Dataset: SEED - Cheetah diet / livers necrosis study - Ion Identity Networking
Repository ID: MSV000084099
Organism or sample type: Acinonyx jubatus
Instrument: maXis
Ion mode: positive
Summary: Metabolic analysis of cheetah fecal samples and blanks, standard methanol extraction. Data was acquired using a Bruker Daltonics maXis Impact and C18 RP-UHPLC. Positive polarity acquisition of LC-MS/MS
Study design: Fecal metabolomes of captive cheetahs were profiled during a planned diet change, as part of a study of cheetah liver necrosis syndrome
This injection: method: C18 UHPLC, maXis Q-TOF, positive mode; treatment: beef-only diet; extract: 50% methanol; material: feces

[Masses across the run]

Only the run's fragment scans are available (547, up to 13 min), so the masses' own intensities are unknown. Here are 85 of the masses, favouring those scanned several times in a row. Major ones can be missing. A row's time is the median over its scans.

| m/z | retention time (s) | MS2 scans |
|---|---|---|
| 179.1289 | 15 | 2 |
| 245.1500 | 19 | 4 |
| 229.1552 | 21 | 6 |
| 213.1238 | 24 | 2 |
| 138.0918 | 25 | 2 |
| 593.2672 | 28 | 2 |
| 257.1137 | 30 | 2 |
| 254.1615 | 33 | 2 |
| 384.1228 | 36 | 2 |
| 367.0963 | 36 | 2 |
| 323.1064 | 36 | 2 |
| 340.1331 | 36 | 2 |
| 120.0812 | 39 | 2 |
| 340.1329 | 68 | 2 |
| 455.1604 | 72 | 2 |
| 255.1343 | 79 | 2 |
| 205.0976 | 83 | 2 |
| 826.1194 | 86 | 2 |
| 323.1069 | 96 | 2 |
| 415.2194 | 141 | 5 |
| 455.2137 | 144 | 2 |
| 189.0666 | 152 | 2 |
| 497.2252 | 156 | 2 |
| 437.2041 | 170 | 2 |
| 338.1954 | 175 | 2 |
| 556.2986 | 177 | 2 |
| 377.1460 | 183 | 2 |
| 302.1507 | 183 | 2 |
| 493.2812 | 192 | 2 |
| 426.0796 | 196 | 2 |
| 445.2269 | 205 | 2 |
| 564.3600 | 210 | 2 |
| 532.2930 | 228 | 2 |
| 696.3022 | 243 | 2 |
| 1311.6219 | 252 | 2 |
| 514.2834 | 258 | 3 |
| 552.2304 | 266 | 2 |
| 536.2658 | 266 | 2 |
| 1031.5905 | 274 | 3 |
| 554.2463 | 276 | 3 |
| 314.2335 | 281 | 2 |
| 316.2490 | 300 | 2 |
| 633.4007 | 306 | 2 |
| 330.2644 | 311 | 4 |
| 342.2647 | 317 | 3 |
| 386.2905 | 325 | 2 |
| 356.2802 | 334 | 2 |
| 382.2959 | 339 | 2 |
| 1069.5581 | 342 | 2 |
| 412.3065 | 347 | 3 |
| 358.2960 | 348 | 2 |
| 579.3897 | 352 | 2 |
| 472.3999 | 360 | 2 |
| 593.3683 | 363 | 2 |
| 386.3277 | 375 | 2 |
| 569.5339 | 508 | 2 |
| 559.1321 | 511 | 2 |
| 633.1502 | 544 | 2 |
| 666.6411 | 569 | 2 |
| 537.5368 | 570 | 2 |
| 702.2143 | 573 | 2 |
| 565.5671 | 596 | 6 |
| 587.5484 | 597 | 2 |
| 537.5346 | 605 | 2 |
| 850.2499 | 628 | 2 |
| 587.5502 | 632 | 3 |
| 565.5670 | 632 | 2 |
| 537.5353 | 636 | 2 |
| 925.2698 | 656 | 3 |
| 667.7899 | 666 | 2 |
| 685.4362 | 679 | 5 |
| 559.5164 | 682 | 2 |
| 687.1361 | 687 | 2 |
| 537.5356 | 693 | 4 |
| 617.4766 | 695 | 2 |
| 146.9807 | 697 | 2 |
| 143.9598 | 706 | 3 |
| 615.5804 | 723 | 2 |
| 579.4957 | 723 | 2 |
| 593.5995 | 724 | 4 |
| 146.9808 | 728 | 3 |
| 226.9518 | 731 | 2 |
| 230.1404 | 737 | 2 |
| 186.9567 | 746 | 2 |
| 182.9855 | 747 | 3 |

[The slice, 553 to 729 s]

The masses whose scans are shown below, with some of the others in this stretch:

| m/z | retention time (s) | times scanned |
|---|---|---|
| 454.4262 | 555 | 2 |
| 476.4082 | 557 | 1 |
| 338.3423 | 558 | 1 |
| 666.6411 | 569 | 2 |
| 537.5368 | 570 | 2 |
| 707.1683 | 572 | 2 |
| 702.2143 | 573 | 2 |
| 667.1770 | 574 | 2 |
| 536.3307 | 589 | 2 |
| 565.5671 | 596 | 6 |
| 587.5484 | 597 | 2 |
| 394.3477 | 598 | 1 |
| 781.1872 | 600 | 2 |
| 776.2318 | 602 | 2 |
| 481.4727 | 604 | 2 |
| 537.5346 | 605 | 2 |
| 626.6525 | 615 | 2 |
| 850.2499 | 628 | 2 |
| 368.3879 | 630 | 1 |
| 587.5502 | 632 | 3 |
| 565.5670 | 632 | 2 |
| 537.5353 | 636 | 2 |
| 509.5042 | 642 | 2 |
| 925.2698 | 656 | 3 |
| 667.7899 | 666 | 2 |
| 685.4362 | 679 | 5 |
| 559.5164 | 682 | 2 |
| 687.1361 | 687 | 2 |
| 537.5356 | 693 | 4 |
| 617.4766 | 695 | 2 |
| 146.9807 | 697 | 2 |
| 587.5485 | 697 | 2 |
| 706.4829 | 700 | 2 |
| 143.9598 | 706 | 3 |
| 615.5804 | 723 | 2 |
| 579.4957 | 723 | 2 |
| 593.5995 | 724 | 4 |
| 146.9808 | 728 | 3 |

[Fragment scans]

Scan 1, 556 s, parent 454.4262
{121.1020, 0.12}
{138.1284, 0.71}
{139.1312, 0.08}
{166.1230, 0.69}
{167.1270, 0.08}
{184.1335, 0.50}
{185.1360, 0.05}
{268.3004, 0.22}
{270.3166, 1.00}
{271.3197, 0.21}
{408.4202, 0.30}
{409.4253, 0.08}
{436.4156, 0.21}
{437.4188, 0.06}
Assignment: Tentatively 10-(octadecylamino)-10-oxodecanoic acid, CCCCCCCCCCCCCCCCCCNC(=O)CCCCCCCCC(=O)O or a related isomer (C28H55NO3, [M+H]+).
Fragment ions: 121.1020 C9H13+ | 138.1284 C9H16N+ | 166.1230 C10H16NO+ | 184.1335 C10H18NO2+ | 268.3004 C18H38N+ | 270.3166 C18H40N+ | 408.4202 C27H54NO+ | 436.4156 C28H54NO2+

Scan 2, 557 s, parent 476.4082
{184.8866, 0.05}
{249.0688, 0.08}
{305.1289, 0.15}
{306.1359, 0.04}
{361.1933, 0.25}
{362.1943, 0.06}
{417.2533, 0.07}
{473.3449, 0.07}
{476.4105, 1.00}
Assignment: Elutes with scan 1, and the two masses fit one molecule, C28H55NO3, as [M+H]+ there and [M+Na]+ here. The ion is then C28H55NNaO3+.

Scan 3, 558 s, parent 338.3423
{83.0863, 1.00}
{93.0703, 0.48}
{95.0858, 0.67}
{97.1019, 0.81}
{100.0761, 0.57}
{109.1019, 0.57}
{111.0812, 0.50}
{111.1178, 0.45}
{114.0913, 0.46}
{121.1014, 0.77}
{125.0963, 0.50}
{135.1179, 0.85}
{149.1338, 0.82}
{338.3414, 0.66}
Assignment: Ion C22H44NO+, likely [M+H]+ of C22H43NO; structure open.
Fragment ions: 83.0863 C6H11+ | 93.0703 C7H9+ | 95.0858 C7H11+ | 97.1019 C7H13+ | 100.0761 C5H10NO+ | 109.1019 C8H13+ | 111.0812 C7H11O+ | 111.1178 C8H15+ | 114.0913 C6H12NO+ | 121.1014 C9H13+ | 125.0963 C8H13O+ | 135.1179 C10H15+ | 149.1338 C11H17+ | 338.3414 precursor

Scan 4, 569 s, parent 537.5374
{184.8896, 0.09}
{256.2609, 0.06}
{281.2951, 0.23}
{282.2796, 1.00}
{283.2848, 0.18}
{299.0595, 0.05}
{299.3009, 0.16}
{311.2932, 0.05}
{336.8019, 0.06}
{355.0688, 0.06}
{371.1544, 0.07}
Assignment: Likely N-[2-(hexadecanoylamino)ethyl]hexadecanamide, CCCCCCCCCCCCCCCC(=O)NCCNC(=O)CCCCCCCCCCCCCCC or a close isomer (C34H68N2O2, [M+H]+).
Fragment ions: 281.2951 C18H37N2+ | 282.2796 C18H36NO+

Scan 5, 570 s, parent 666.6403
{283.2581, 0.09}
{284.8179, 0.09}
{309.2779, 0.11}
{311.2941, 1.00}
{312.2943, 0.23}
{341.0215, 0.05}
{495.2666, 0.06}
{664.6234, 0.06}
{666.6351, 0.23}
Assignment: Likely siloxane background ion. This scan alone may not settle the call.

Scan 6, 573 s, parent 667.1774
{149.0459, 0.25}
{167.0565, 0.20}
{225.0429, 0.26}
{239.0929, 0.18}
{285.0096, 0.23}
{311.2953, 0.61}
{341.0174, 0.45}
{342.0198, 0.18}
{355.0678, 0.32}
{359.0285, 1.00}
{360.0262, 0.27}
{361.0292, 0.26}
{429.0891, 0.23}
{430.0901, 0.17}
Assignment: Likely siloxane background ion.

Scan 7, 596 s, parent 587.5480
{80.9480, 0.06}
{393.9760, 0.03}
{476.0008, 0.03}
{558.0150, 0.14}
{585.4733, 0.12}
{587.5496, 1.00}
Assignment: Composition C36H72N2NaO2+; not identified further. Another ion of the same compound would help confirm this.

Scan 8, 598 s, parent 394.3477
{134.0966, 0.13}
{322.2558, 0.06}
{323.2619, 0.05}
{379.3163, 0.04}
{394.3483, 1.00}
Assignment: Tentatively DODPA, CC(C)(C)CC(C)(C)c1ccc(Nc2ccc(C(C)(C)CC(C)(C)C)cc2)cc1 (C28H43N, [M+H]+). Class: Benzene and substituted derivatives.
Structure candidates for C28H43N [M+H]+, most likely first: 0.53 DODPA, CC(C)(C)CC(C)(C)c1ccc(Nc2ccc(C(C)(C)CC(C)(C)C)cc2)cc1 | 0.11 CCCCCC(C)(C)c1ccc(Nc2ccc(C(C)(C)CCCCC)cc2)cc1 | 0.03 CCCC(C)C(C)(C)c1ccc(Nc2ccc(C(C)(C)C(C)CCC)cc2)cc1 | 0.33 other
Fragment ions: 134.0966 C9H12N+ | 322.2558 C23H32N+ | 323.2619 C23H33N+• | 394.3483 precursor

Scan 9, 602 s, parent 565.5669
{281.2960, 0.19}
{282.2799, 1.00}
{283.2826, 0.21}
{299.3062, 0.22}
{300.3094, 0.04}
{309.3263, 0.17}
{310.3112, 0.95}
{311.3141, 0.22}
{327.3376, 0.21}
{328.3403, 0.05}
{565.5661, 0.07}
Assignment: Likely N-[2-(hexadecanoylamino)ethyl]octadecanamide, CCCCCCCCCCCCCCCCCC(=O)NCCNC(=O)CCCCCCCCCCCCCCC or a close isomer (C36H72N2O2, [M+H]+).
Fragment ions: 281.2960 C18H37N2+ | 282.2799 C18H36NO+ | 299.3062 C18H39N2O+ | 309.3263 C20H41N2+ | 310.3112 C20H40NO+ | 327.3376 C20H43N2O+ | 565.5661 precursor

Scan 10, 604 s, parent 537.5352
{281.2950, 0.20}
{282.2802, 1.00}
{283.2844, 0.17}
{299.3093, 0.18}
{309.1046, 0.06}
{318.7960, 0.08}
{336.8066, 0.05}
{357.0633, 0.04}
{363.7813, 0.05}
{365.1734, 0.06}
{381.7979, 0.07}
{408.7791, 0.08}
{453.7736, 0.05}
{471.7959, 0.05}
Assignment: Tentatively N-[2-(hexadecanoylamino)ethyl]hexadecanamide, CCCCCCCCCCCCCCCC(=O)NCCNC(=O)CCCCCCCCCCCCCCC or a related isomer (C34H68N2O2, [M+H]+). Class: Fatty Acyls.
Fragment ions: 281.2950 C18H37N2+ | 282.2802 C18H36NO+

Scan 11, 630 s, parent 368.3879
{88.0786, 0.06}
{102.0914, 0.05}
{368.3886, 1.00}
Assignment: Best ion formula, uncertain: C24H50NO+. This scan alone may not settle the call.

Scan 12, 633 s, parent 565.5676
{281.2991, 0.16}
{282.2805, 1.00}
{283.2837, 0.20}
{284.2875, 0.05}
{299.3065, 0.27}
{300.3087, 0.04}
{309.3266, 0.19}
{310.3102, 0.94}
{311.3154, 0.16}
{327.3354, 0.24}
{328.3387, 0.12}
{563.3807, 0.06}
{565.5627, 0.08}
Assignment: Likely N-[2-(hexadecanoylamino)ethyl]octadecanamide, CCCCCCCCCCCCCCCCCC(=O)NCCNC(=O)CCCCCCCCCCCCCCC or a close isomer (C36H72N2O2, [M+H]+).
Fragment ions: 282.2805 C18H36NO+ | 299.3065 C18H39N2O+ | 309.3266 C20H41N2+ | 310.3102 C20H40NO+ | 565.5627 precursor

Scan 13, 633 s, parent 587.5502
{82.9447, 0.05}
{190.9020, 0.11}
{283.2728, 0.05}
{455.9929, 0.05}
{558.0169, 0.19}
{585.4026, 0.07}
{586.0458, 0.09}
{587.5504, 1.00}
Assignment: Comes out with scan 12, and together they fit one molecule, C36H72N2O2, as [M+H]+ there and [M+Na]+ here. So this ion is probably C36H72N2NaO2+.

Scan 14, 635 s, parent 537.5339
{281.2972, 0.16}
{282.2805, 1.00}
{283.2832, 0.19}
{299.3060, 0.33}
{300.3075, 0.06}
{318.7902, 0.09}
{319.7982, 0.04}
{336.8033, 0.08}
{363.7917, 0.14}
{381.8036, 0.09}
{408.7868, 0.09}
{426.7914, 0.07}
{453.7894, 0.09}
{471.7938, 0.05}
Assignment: Tentatively N-[2-(hexadecanoylamino)ethyl]hexadecanamide, CCCCCCCCCCCCCCCC(=O)NCCNC(=O)CCCCCCCCCCCCCCC or a related isomer (C34H68N2O2, [M+H]+). Class: Fatty Acyls.
Fragment ions: 281.2972 C18H37N2+ | 282.2805 C18H36NO+ | 299.3060 C18H39N2O+

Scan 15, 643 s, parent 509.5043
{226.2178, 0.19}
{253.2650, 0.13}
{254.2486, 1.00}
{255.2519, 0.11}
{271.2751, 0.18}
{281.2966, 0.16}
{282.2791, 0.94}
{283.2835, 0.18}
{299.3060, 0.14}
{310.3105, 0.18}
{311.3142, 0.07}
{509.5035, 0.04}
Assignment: Tentatively N-[2-(tetradecanoylamino)ethyl]hexadecanamide, CCCCCCCCCCCCCCCC(=O)NCCNC(=O)CCCCCCCCCCCCC or a related isomer (C32H64N2O2, [M+H]+).
Fragment ions: 226.2178 C14H28NO+ | 253.2650 C16H33N2+ | 254.2486 C16H32NO+ | 271.2751 C16H35N2O+ | 281.2966 C18H37N2+ | 282.2791 C18H36NO+ | 299.3060 C18H39N2O+ | 310.3105 C20H40NO+ | 509.5035 precursor

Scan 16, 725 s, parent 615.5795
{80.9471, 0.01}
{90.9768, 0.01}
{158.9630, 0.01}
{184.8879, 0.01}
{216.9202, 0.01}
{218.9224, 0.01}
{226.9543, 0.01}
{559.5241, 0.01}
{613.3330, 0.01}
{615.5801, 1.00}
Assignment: Composition C38H76N2NaO2+; not identified further. Another ion of the same compound would help confirm this.

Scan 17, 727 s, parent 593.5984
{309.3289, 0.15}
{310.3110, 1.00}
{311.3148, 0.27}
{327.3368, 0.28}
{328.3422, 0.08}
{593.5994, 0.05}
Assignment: Likely CCCCCCCCCCCCCCCCCC(=O)NCCNC(=O)CCCCCCCCCCCCCCCCC or a close isomer (C38H76N2O2, [M+H]+). Class: Fatty Acyls.
Fragment ions: 309.3289 C20H41N2+ | 310.3110 C20H40NO+ | 327.3368 C20H43N2O+ | 593.5994 precursor

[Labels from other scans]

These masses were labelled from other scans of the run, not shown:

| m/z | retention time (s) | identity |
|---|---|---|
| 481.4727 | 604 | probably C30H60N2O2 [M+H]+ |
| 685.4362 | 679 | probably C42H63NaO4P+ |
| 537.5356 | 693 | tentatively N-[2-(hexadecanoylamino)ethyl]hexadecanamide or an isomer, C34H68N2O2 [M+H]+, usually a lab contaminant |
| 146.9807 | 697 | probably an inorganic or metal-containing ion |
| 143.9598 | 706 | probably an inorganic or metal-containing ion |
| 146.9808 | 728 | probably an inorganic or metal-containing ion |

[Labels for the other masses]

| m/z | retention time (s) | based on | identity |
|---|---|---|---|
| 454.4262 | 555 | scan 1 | tentatively 10-(octadecylamino)-10-oxodecanoic acid or an isomer, C28H55NO3 [M+H]+, usually a lab contaminant |
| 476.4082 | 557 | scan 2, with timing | probably [M+Na]+ of the molecule that gives 454.4262 (tentatively 10-(octadecylamino)-10-oxodecanoic acid or an isomer), usually a lab contaminant |
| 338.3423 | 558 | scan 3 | probably C22H43NO [M+H]+ |
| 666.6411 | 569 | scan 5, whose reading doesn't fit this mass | unknown |
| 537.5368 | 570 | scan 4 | likely N-[2-(hexadecanoylamino)ethyl]hexadecanamide or an isomer, C34H68N2O2 [M+H]+, usually a lab contaminant |
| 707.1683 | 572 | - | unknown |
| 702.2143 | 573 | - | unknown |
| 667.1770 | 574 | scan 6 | probably a siloxane background ion |
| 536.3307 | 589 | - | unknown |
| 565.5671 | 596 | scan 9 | likely N-[2-(hexadecanoylamino)ethyl]octadecanamide or an isomer, C36H72N2O2 [M+H]+, usually a lab contaminant |
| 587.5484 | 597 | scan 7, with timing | probably [M+Na]+ of the molecule that gives 565.5671 (likely N-[2-(hexadecanoylamino)ethyl]octadecanamide or an isomer), usually a lab contaminant |
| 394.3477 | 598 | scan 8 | tentatively DODPA, C28H43N [M+H]+, usually a lab contaminant |
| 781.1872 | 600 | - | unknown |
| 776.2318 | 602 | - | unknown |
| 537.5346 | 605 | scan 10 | tentatively N-[2-(hexadecanoylamino)ethyl]hexadecanamide or an isomer, C34H68N2O2 [M+H]+, usually a lab contaminant |
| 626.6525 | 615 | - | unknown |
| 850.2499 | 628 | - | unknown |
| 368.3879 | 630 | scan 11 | tentatively C24H50NO+ |
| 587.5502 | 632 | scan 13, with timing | probably [M+Na]+ of the molecule that gives 565.5670 (likely N-[2-(hexadecanoylamino)ethyl]octadecanamide or an isomer), usually a lab contaminant |
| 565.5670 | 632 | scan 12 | likely N-[2-(hexadecanoylamino)ethyl]octadecanamide or an isomer, C36H72N2O2 [M+H]+, usually a lab contaminant |
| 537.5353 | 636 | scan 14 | tentatively N-[2-(hexadecanoylamino)ethyl]hexadecanamide or an isomer, C34H68N2O2 [M+H]+, usually a lab contaminant |
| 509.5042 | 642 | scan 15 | tentatively N-[2-(tetradecanoylamino)ethyl]hexadecanamide or an isomer, C32H64N2O2 [M+H]+, usually a lab contaminant |
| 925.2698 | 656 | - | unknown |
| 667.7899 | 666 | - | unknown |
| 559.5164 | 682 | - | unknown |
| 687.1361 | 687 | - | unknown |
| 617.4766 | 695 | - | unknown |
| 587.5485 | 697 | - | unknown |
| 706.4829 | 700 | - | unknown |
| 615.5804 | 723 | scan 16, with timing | probably [M+Na]+ of the molecule that gives 593.5995 (C38H76N2O2), usually a lab contaminant |
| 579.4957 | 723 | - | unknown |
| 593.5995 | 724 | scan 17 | likely CCCCCCCCCCCCCCCCCC(=O)NCCNC(=O)CCCCCCCCCCCCCCCCC or an isomer, C38H76N2O2 [M+H]+, usually a lab contaminant |

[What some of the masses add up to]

- At 555 s, 2 masses probably come from one molecule, tentatively 10-(octadecylamino)-10-oxodecanoic acid or an isomer (C28H55NO3), usually a lab contaminant: 454.4262 [M+H]+ and 476.4082 [M+Na]+.
- At 596 s, 2 masses probably come from one molecule, likely N-[2-(hexadecanoylamino)ethyl]octadecanamide or an isomer (C36H72N2O2), usually a lab contaminant: 565.5671 [M+H]+ and 587.5484 [M+Na]+.
- At 632 s, 2 masses probably come from one molecule, likely N-[2-(hexadecanoylamino)ethyl]octadecanamide or an isomer (C36H72N2O2), usually a lab contaminant: 565.5670 [M+H]+ and 587.5502 [M+Na]+.
- At 724 s, 2 masses probably come from one molecule, likely CCCCCCCCCCCCCCCCCC(=O)NCCNC(=O)CCCCCCCCCCCCCCCCC or an isomer (C38H76N2O2), usually a lab contaminant: 593.5995 [M+H]+ and 615.5804 [M+Na]+.